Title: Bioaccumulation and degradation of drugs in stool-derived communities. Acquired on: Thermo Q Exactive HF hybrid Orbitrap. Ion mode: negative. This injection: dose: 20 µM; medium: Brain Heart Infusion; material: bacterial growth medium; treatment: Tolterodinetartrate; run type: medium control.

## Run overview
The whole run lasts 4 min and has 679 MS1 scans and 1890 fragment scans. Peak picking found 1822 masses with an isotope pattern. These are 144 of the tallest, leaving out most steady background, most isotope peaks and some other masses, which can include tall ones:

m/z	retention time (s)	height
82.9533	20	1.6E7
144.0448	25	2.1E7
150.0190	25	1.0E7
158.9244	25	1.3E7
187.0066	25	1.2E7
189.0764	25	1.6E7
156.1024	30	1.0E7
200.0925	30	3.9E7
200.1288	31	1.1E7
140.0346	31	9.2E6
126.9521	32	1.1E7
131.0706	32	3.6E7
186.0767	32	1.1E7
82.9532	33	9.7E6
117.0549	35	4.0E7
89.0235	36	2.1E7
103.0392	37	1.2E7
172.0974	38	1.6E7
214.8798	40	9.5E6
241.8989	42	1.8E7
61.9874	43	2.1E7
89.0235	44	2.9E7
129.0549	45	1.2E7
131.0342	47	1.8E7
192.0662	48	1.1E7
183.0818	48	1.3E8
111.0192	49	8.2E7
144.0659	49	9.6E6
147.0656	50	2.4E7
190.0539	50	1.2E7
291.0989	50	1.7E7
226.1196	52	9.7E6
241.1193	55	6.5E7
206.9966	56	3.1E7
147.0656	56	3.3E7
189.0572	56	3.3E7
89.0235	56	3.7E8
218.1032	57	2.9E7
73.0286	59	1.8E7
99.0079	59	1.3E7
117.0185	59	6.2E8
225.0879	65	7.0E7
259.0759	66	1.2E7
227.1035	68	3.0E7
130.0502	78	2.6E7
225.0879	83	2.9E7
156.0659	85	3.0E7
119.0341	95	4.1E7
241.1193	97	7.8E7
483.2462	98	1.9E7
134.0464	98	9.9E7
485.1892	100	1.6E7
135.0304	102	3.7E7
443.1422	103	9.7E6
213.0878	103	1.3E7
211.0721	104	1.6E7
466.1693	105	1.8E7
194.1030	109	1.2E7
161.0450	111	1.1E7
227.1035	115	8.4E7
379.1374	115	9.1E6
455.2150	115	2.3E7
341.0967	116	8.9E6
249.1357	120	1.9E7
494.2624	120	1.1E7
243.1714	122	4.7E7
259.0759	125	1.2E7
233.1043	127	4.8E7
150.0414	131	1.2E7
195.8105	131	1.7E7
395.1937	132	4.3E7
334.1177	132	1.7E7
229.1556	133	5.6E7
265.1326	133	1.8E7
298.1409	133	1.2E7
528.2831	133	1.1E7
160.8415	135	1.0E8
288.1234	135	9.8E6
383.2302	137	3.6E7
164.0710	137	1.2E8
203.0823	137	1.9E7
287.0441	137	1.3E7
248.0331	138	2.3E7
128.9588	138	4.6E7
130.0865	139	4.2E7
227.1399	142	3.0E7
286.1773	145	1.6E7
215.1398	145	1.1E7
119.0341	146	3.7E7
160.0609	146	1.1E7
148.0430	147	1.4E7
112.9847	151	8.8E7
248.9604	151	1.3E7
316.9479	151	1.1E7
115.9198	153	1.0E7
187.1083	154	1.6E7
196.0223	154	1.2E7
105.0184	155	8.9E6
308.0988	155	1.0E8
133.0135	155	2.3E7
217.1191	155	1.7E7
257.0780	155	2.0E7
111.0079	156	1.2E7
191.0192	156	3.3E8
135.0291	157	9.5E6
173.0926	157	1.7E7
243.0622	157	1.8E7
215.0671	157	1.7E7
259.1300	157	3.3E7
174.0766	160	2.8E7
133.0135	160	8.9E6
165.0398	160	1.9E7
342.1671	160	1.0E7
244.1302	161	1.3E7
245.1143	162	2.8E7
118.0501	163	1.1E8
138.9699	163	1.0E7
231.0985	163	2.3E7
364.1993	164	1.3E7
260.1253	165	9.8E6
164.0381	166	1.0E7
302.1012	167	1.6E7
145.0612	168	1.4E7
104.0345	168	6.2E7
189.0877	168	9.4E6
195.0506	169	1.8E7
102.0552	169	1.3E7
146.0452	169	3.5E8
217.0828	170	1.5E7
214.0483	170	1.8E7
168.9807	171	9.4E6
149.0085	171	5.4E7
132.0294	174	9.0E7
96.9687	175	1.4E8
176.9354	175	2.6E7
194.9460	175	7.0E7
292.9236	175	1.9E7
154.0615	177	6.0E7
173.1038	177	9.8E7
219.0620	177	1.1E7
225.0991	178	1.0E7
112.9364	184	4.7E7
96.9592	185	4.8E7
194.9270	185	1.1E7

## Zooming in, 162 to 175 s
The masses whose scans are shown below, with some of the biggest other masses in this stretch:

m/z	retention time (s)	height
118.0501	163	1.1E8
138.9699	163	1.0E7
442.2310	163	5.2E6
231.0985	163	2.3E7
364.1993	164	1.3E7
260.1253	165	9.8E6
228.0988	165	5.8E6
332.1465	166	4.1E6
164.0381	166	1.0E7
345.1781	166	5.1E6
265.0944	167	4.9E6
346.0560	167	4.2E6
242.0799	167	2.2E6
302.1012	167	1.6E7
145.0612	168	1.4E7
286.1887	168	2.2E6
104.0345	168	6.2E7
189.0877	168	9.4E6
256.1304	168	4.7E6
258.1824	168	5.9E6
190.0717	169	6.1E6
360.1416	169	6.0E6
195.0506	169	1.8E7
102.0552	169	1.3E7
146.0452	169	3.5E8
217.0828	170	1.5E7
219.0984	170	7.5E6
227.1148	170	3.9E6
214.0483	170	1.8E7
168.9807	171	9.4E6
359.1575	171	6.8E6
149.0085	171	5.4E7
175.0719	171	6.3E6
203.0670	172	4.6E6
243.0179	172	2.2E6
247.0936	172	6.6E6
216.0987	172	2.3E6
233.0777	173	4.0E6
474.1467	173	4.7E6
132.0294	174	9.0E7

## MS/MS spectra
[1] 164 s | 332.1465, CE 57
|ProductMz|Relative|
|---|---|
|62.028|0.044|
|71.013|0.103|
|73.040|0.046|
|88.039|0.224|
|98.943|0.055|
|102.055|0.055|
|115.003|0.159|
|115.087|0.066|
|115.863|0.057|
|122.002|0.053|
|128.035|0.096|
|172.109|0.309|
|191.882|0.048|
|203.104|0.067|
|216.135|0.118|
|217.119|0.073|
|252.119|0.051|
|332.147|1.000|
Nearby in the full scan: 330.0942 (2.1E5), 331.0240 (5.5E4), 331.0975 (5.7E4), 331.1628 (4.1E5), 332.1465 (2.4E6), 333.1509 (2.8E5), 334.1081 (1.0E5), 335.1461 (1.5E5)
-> Ion C13H22N3O7-, likely [M-H]- of C13H23N3O7; structure open. Likely class: Polypeptides.
Annotated peaks:
  71.013 C3H3O2-
  73.040 C2H5N2O-
  88.039 C3H6NO2-
  102.055 C4H8NO2-
  115.003 C4H3O4-
  115.087 C5H11N2O-
  128.035 C5H6NO3-
  203.104 C8H15N2O4-
  217.119 C9H17N2O4-
  252.119 C8H18N3O6- loss of C5H4O
  332.147 C13H22N3O7- (precursor)

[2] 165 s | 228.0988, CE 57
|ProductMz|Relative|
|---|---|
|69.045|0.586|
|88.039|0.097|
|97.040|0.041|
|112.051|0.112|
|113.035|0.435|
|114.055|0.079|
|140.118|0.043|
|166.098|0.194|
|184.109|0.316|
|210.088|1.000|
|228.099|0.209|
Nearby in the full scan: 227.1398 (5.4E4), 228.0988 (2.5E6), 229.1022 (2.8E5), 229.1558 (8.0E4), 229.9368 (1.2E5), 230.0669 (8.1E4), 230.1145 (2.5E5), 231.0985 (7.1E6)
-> Ion C9H14N3O4-, likely [M-H]- of C9H15N3O4; structure open.
Annotated peaks:
  69.045 C3H5N2-
  88.039 C3H6NO2-
  97.040 C4H5N2O-
  112.051 C4H6N3O-
  113.035 C4H5N2O2-
  114.055 C5H8NO2-
  140.118 C7H14N3- loss of C2O4
  166.098 C8H12N3O- loss of CH2O3
  184.109 C8H14N3O2- loss of CO2
  210.088 C9H12N3O3- loss of H2O
  228.099 C9H14N3O4- (precursor)

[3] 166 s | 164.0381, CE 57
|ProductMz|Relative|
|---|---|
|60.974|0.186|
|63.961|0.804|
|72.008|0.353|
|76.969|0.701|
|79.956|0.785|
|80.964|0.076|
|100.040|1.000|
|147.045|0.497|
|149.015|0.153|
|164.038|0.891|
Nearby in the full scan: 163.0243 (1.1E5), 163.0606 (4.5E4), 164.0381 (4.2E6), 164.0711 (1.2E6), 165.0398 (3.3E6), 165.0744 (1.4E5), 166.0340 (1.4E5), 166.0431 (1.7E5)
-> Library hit: Methionine sulfoxide; C5H11NO3S; [M-H]-; CS(=O)CCC(N)C(=O)O.
Annotated peaks:
  60.974 CHOS-
  72.008 C2H2NO2- loss of C3H8OS
  76.969 CHO2S- loss of C4H9NO
  80.964 HO3S- loss of C5H9N
  100.040 C4H6NO2- (piece *CCC(N)C(=O)O)
  164.038 C5H10NO3S- (precursor)

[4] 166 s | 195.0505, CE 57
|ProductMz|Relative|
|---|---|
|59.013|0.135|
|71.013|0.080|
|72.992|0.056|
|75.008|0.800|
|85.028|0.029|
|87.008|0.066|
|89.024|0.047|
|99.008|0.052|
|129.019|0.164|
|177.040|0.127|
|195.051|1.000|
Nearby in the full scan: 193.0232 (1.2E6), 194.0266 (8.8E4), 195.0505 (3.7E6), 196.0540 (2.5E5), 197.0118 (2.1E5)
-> Level 3: C6H12O7 | [M-H]- | Gluconic acid or isomer | O=C(O)C(O)C(O)C(O)C(O)CO.
Annotated peaks:
  59.013 C2H3O2-
  71.013 C3H3O2-
  72.992 C2HO3-
  75.008 C2H3O3-
  85.028 C4H5O2-
  87.008 C3H3O3-
  89.024 C3H5O3-
  99.008 C4H3O3-
  129.019 C5H5O4-
  177.040 C6H9O6- loss of H2O
  195.051 C6H11O7- (precursor)

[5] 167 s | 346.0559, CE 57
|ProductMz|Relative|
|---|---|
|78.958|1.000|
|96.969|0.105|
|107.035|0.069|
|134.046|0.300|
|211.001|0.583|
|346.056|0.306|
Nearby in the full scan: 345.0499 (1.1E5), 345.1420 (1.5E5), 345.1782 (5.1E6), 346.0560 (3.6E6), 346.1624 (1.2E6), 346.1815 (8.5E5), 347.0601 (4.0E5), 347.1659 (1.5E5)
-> C10H14N5O7P, seen as [M-H]-. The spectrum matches 3'-AMP, Nc1ncnc2c1ncn2C1OC(CO)C(OP(=O)(O)O)C1O (MSI level 2).
Annotated peaks:
  78.958 O3P- metaphosphate
  96.969 H2O4P- dihydrogen phosphate
  346.056 C10H13N5O7P- (precursor)

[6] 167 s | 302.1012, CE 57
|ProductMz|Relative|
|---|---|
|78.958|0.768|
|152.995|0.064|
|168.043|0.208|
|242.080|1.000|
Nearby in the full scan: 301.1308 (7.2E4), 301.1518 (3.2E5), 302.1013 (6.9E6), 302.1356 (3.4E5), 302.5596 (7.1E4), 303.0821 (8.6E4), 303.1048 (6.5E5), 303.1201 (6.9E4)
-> Composition C9H21NO8P-; not identified further. Likely class: Organic phosphoric acids and derivatives.
Possible structures (probability):
  Glycero-3-phosphocholine, C[N+](C)(C)CCOP(=O)([O-])OCC(O)CO as [M+HCOO]- 0.28
  CN(C)CCOP(=O)(O)OCC(O)CO as [M+CH3COO]- 0.09
  beta-glycerylphosphocholine, C[N+](C)(C)CCOP(=O)([O-])OC(CO)CO as [M+HCOO]- 0.05
  not listed 0.58
Annotated peaks:
  78.958 O3P-
  152.995 C3H6O5P-
  168.043 C4H11NO4P-
  242.080 C7H17NO6P- loss of C2H4O2

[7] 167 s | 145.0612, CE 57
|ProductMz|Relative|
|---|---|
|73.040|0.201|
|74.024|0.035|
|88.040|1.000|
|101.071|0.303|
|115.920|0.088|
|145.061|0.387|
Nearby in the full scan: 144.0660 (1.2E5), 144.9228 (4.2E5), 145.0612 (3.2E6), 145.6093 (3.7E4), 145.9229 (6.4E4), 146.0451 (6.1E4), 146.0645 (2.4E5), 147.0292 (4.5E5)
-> Composition C5H9N2O3-; not identified further. May be an in-source fragment.
Annotated peaks:
  73.040 C2H5N2O- loss of C3H4O2
  88.040 C3H6NO2- loss of C2H3NO
  101.071 C4H9N2O- loss of CO2
  145.061 C5H9N2O3- (precursor)

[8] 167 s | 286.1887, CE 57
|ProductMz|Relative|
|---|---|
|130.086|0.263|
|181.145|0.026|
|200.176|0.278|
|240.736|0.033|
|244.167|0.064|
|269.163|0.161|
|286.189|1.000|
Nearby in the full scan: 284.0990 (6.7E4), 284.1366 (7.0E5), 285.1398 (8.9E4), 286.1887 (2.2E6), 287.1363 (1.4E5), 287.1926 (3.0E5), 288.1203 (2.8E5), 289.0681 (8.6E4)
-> Ion C12H24N5O3-, likely [M-H]- of C12H25N5O3; structure open.
Possible structures for C12H25N5O3 [M-H]- (probability):
  Arginylleucine, CC(C)CC(NC(=O)C(N)CCCNC(=N)N)C(=O)O 0.28
  CCC(C)C(NC(=O)C(N)CCCN=C(N)N)C(=O)O 0.14
  not listed 0.58
Annotated peaks:
  130.086 C6H12NO2-
  181.145 C9H17N4-
  200.176 C10H22N3O- loss of C2H2N2O2
  244.167 C11H22N3O3- loss of CH2N2
  286.189 C12H24N5O3- (precursor)

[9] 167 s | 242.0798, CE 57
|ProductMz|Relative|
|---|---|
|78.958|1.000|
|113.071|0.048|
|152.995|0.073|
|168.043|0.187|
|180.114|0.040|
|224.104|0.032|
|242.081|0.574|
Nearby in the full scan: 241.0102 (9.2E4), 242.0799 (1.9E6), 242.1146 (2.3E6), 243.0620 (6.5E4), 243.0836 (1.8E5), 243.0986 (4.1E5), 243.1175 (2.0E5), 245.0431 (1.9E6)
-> Appears at about the same time as scan 6, which has this ion among its fragments, so it may be a piece broken off in the ion source. Without that clue: Composition C7H17NO6P-; not identified further.
Annotated peaks:
  78.958 O3P-
  152.995 C3H6O5P- loss of C4H11NO
  168.043 C4H11NO4P- loss of C3H6O2
  242.081 C7H17NO6P- (precursor)

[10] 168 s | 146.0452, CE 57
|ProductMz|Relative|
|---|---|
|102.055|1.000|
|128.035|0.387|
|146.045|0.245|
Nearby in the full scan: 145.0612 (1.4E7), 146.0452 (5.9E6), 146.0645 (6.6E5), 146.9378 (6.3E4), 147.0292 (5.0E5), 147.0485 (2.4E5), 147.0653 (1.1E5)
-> Composition C5H8NO4-; not identified further. May be an in-source fragment.
Annotated peaks:
  102.055 C4H8NO2- loss of CO2
  128.035 C5H6NO3- loss of H2O
  146.045 C5H8NO4- (precursor)

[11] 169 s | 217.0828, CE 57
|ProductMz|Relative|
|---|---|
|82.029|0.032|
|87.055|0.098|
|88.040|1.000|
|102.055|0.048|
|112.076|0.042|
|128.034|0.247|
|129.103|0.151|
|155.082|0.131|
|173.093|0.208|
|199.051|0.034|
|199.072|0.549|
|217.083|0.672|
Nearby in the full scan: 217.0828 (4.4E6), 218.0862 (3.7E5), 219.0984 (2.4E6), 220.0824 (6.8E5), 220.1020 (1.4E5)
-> Composition C8H13N2O5-; not identified further. Likely class: Carboxylic acids and derivatives.
Annotated peaks:
  87.055 C3H7N2O-
  88.040 C3H6NO2-
  102.055 C4H8NO2-
  112.076 C6H10NO-
  128.034 C5H6NO3- loss of C3H7NO2
  129.103 C6H13N2O- loss of C2O4
  155.082 C7H11N2O2- loss of CH2O3
  173.093 C7H13N2O3- loss of CO2
  199.072 C8H11N2O4- loss of H2O
  217.083 C8H13N2O5- (precursor)

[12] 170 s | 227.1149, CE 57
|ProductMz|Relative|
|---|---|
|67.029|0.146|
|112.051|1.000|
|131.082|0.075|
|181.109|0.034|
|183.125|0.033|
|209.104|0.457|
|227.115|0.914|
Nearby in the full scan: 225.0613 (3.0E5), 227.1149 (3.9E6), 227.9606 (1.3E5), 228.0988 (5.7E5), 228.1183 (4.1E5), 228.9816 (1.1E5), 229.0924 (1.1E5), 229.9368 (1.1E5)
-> Best ion formula, uncertain: C9H15N4O3-. This ion alone may not settle the call.
Annotated peaks:
  67.029 C3H3N2-
  112.051 C4H6N3O-
  131.082 C5H11N2O2- loss of C4H4N2O
  209.104 C9H13N4O2- loss of H2O
  227.115 C9H15N4O3- (precursor)

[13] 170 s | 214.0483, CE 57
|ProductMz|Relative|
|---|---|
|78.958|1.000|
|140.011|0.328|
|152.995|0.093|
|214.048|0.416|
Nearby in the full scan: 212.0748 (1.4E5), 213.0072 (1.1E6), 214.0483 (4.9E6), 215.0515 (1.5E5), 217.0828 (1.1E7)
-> Composition C5H13NO6P-; not identified further.
Annotated peaks:
  78.958 O3P-
  140.011 C2H7NO4P- loss of C3H6O2
  152.995 C3H6O5P- loss of C2H7NO
  214.048 C5H13NO6P- (precursor)

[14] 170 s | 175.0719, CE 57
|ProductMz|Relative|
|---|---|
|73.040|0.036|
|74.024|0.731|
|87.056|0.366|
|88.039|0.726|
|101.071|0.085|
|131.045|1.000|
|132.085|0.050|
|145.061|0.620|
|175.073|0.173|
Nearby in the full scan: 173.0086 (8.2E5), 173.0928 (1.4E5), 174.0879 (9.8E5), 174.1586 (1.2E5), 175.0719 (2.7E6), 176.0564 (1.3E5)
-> Ion C6H11N2O4-, likely [M-H]- of C6H12N2O4; structure open.
Possible structures for C6H12N2O4 [M-H]- (probability):
  H-Thr-Gly-OH, CC(O)C(N)C(=O)NCC(=O)O 0.43
  H-ser-ala-oh, CC(NC(=O)C(N)CO)C(=O)O 0.07
  Glycyl-dl-threonine, CC(O)C(NC(=O)CN)C(=O)O 0.06
  not listed 0.44
Annotated peaks:
  74.024 C2H4NO2-
  87.056 C3H7N2O- loss of C3H4O3
  88.039 C3H6NO2- loss of C3H5NO2
  101.071 C4H9N2O- loss of C2H2O3
  131.045 C4H7N2O3- loss of C2H4O
  145.061 C5H9N2O3- loss of CH2O
  175.073 C6H11N2O4- (precursor)

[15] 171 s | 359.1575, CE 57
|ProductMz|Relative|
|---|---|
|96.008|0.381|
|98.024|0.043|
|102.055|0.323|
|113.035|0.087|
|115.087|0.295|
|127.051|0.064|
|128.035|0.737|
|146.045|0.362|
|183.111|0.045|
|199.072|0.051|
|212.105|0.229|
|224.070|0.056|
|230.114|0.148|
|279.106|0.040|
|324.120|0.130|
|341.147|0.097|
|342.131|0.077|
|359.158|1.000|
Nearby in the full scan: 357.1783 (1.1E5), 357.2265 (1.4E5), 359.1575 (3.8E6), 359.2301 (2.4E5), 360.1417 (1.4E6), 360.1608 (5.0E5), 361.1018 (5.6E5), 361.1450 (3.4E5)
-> Composition C14H23N4O7-; not identified further.
Annotated peaks:
  96.008 C4H2NO2-
  98.024 C4H4NO2-
  102.055 C4H8NO2-
  113.035 C4H5N2O2-
  115.087 C5H11N2O-
  127.051 C5H7N2O2-
  128.035 C5H6NO3-
  146.045 C5H8NO4-
  183.111 C9H15N2O2-
  199.072 C8H11N2O4-
  279.106 C12H15N4O4-
  324.120 C14H18N3O6- loss of H2O + NH3
  341.147 C14H21N4O6- loss of H2O
  342.131 C14H20N3O7- loss of NH3
  359.158 C14H23N4O7- (precursor)

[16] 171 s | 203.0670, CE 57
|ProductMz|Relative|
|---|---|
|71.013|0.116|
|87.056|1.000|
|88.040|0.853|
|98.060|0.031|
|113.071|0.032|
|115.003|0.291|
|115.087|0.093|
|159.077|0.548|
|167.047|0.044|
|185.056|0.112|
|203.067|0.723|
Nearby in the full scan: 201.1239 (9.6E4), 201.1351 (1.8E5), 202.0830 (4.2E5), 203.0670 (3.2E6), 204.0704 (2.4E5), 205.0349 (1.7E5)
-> Composition C7H11N2O5-; not identified further. Likely class: Carboxylic acids and derivatives.
Annotated peaks:
  71.013 C3H3O2-
  87.056 C3H7N2O-
  88.040 C3H6NO2-
  115.003 C4H3O4- loss of C3H8N2O
  115.087 C5H11N2O- loss of C2O4
  159.077 C6H11N2O3- loss of CO2
  167.047 C7H7N2O3- loss of 2 H2O
  185.056 C7H9N2O4- loss of H2O
  203.067 C7H11N2O5- (precursor)

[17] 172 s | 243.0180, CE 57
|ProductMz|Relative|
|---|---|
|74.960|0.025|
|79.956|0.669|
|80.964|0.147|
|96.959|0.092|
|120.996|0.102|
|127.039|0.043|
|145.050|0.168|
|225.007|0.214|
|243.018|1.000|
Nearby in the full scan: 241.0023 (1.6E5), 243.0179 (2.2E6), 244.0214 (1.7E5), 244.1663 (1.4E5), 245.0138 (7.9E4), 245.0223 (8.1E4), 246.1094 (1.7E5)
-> Ion C6H11O8S-, likely [M-H]- of C6H12O8S; structure open.
Annotated peaks:
  80.964 HO3S-
  96.959 HO4S-
  120.996 C3H5O3S-
  127.039 C6H7O3-
  145.050 C6H9O4- loss of H2O4S
  225.007 C6H9O7S- loss of H2O
  243.018 C6H11O8S- (precursor)

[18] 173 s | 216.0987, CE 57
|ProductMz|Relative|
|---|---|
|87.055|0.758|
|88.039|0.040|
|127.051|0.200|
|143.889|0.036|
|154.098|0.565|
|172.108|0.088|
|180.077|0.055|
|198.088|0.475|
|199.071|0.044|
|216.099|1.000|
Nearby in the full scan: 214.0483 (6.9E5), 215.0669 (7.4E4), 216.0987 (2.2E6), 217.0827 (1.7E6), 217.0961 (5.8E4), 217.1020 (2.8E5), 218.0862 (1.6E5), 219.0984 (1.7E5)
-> Neutral formula C8H15N3O4 ([M-H]-); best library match Alanyl-l-glutamine, SMILES CC(N)C(=O)NC(CCC(N)=O)C(=O)O.
Annotated peaks:
  87.055 C3H7N2O-
  127.051 C5H7N2O2- loss of C3H7NO2
  154.098 C7H12N3O- loss of CH2O3
  172.108 C7H14N3O2- loss of CO2
  180.077 C8H10N3O2- loss of 2 H2O
  198.088 C8H12N3O3- loss of H2O
  216.099 C8H14N3O4- (precursor)

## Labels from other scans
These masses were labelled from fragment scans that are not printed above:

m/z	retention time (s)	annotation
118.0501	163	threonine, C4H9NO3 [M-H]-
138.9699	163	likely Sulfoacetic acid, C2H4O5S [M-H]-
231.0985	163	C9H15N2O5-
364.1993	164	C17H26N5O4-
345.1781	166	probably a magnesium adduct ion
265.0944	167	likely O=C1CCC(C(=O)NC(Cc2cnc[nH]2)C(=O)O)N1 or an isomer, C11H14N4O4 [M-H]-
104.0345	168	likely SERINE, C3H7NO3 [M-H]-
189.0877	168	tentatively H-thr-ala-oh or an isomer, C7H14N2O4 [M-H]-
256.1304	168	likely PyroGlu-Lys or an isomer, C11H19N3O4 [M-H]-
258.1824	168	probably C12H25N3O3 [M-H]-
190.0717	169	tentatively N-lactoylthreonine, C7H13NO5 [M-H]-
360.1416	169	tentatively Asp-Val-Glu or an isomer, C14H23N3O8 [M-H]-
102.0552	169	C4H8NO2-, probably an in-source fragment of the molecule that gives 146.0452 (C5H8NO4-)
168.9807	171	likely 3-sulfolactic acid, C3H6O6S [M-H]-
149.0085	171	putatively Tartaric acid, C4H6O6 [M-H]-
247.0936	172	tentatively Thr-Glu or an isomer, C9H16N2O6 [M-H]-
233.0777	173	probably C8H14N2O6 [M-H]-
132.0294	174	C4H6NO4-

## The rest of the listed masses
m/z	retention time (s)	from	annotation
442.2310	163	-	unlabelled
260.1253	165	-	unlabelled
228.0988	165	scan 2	probably C9H15N3O4 [M-H]-
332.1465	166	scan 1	probably C13H23N3O7 [M-H]-
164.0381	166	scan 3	putatively Methionine sulfoxide, C5H11NO3S [M-H]-
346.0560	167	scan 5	putatively 3'-AMP, C10H14N5O7P [M-H]-
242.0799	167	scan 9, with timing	C7H17NO6P-, probably an in-source fragment of the molecule that gives 302.1012 (C9H21NO8P-)
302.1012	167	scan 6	C9H21NO8P-
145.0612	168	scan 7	C5H9N2O3-
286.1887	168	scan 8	probably C12H25N5O3 [M-H]-
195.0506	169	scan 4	tentatively Gluconic acid or an isomer, C6H12O7 [M-H]-
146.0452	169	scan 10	C5H8NO4-
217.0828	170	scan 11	C8H13N2O5-
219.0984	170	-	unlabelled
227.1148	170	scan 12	tentatively C9H15N4O3-
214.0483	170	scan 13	C5H13NO6P-
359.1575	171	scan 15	C14H23N4O7-
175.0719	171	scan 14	probably C6H12N2O4 [M-H]-
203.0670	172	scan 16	C7H11N2O5-
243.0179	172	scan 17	probably C6H12O8S [M-H]-
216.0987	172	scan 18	putatively Alanyl-l-glutamine, C8H15N3O4 [M-H]-
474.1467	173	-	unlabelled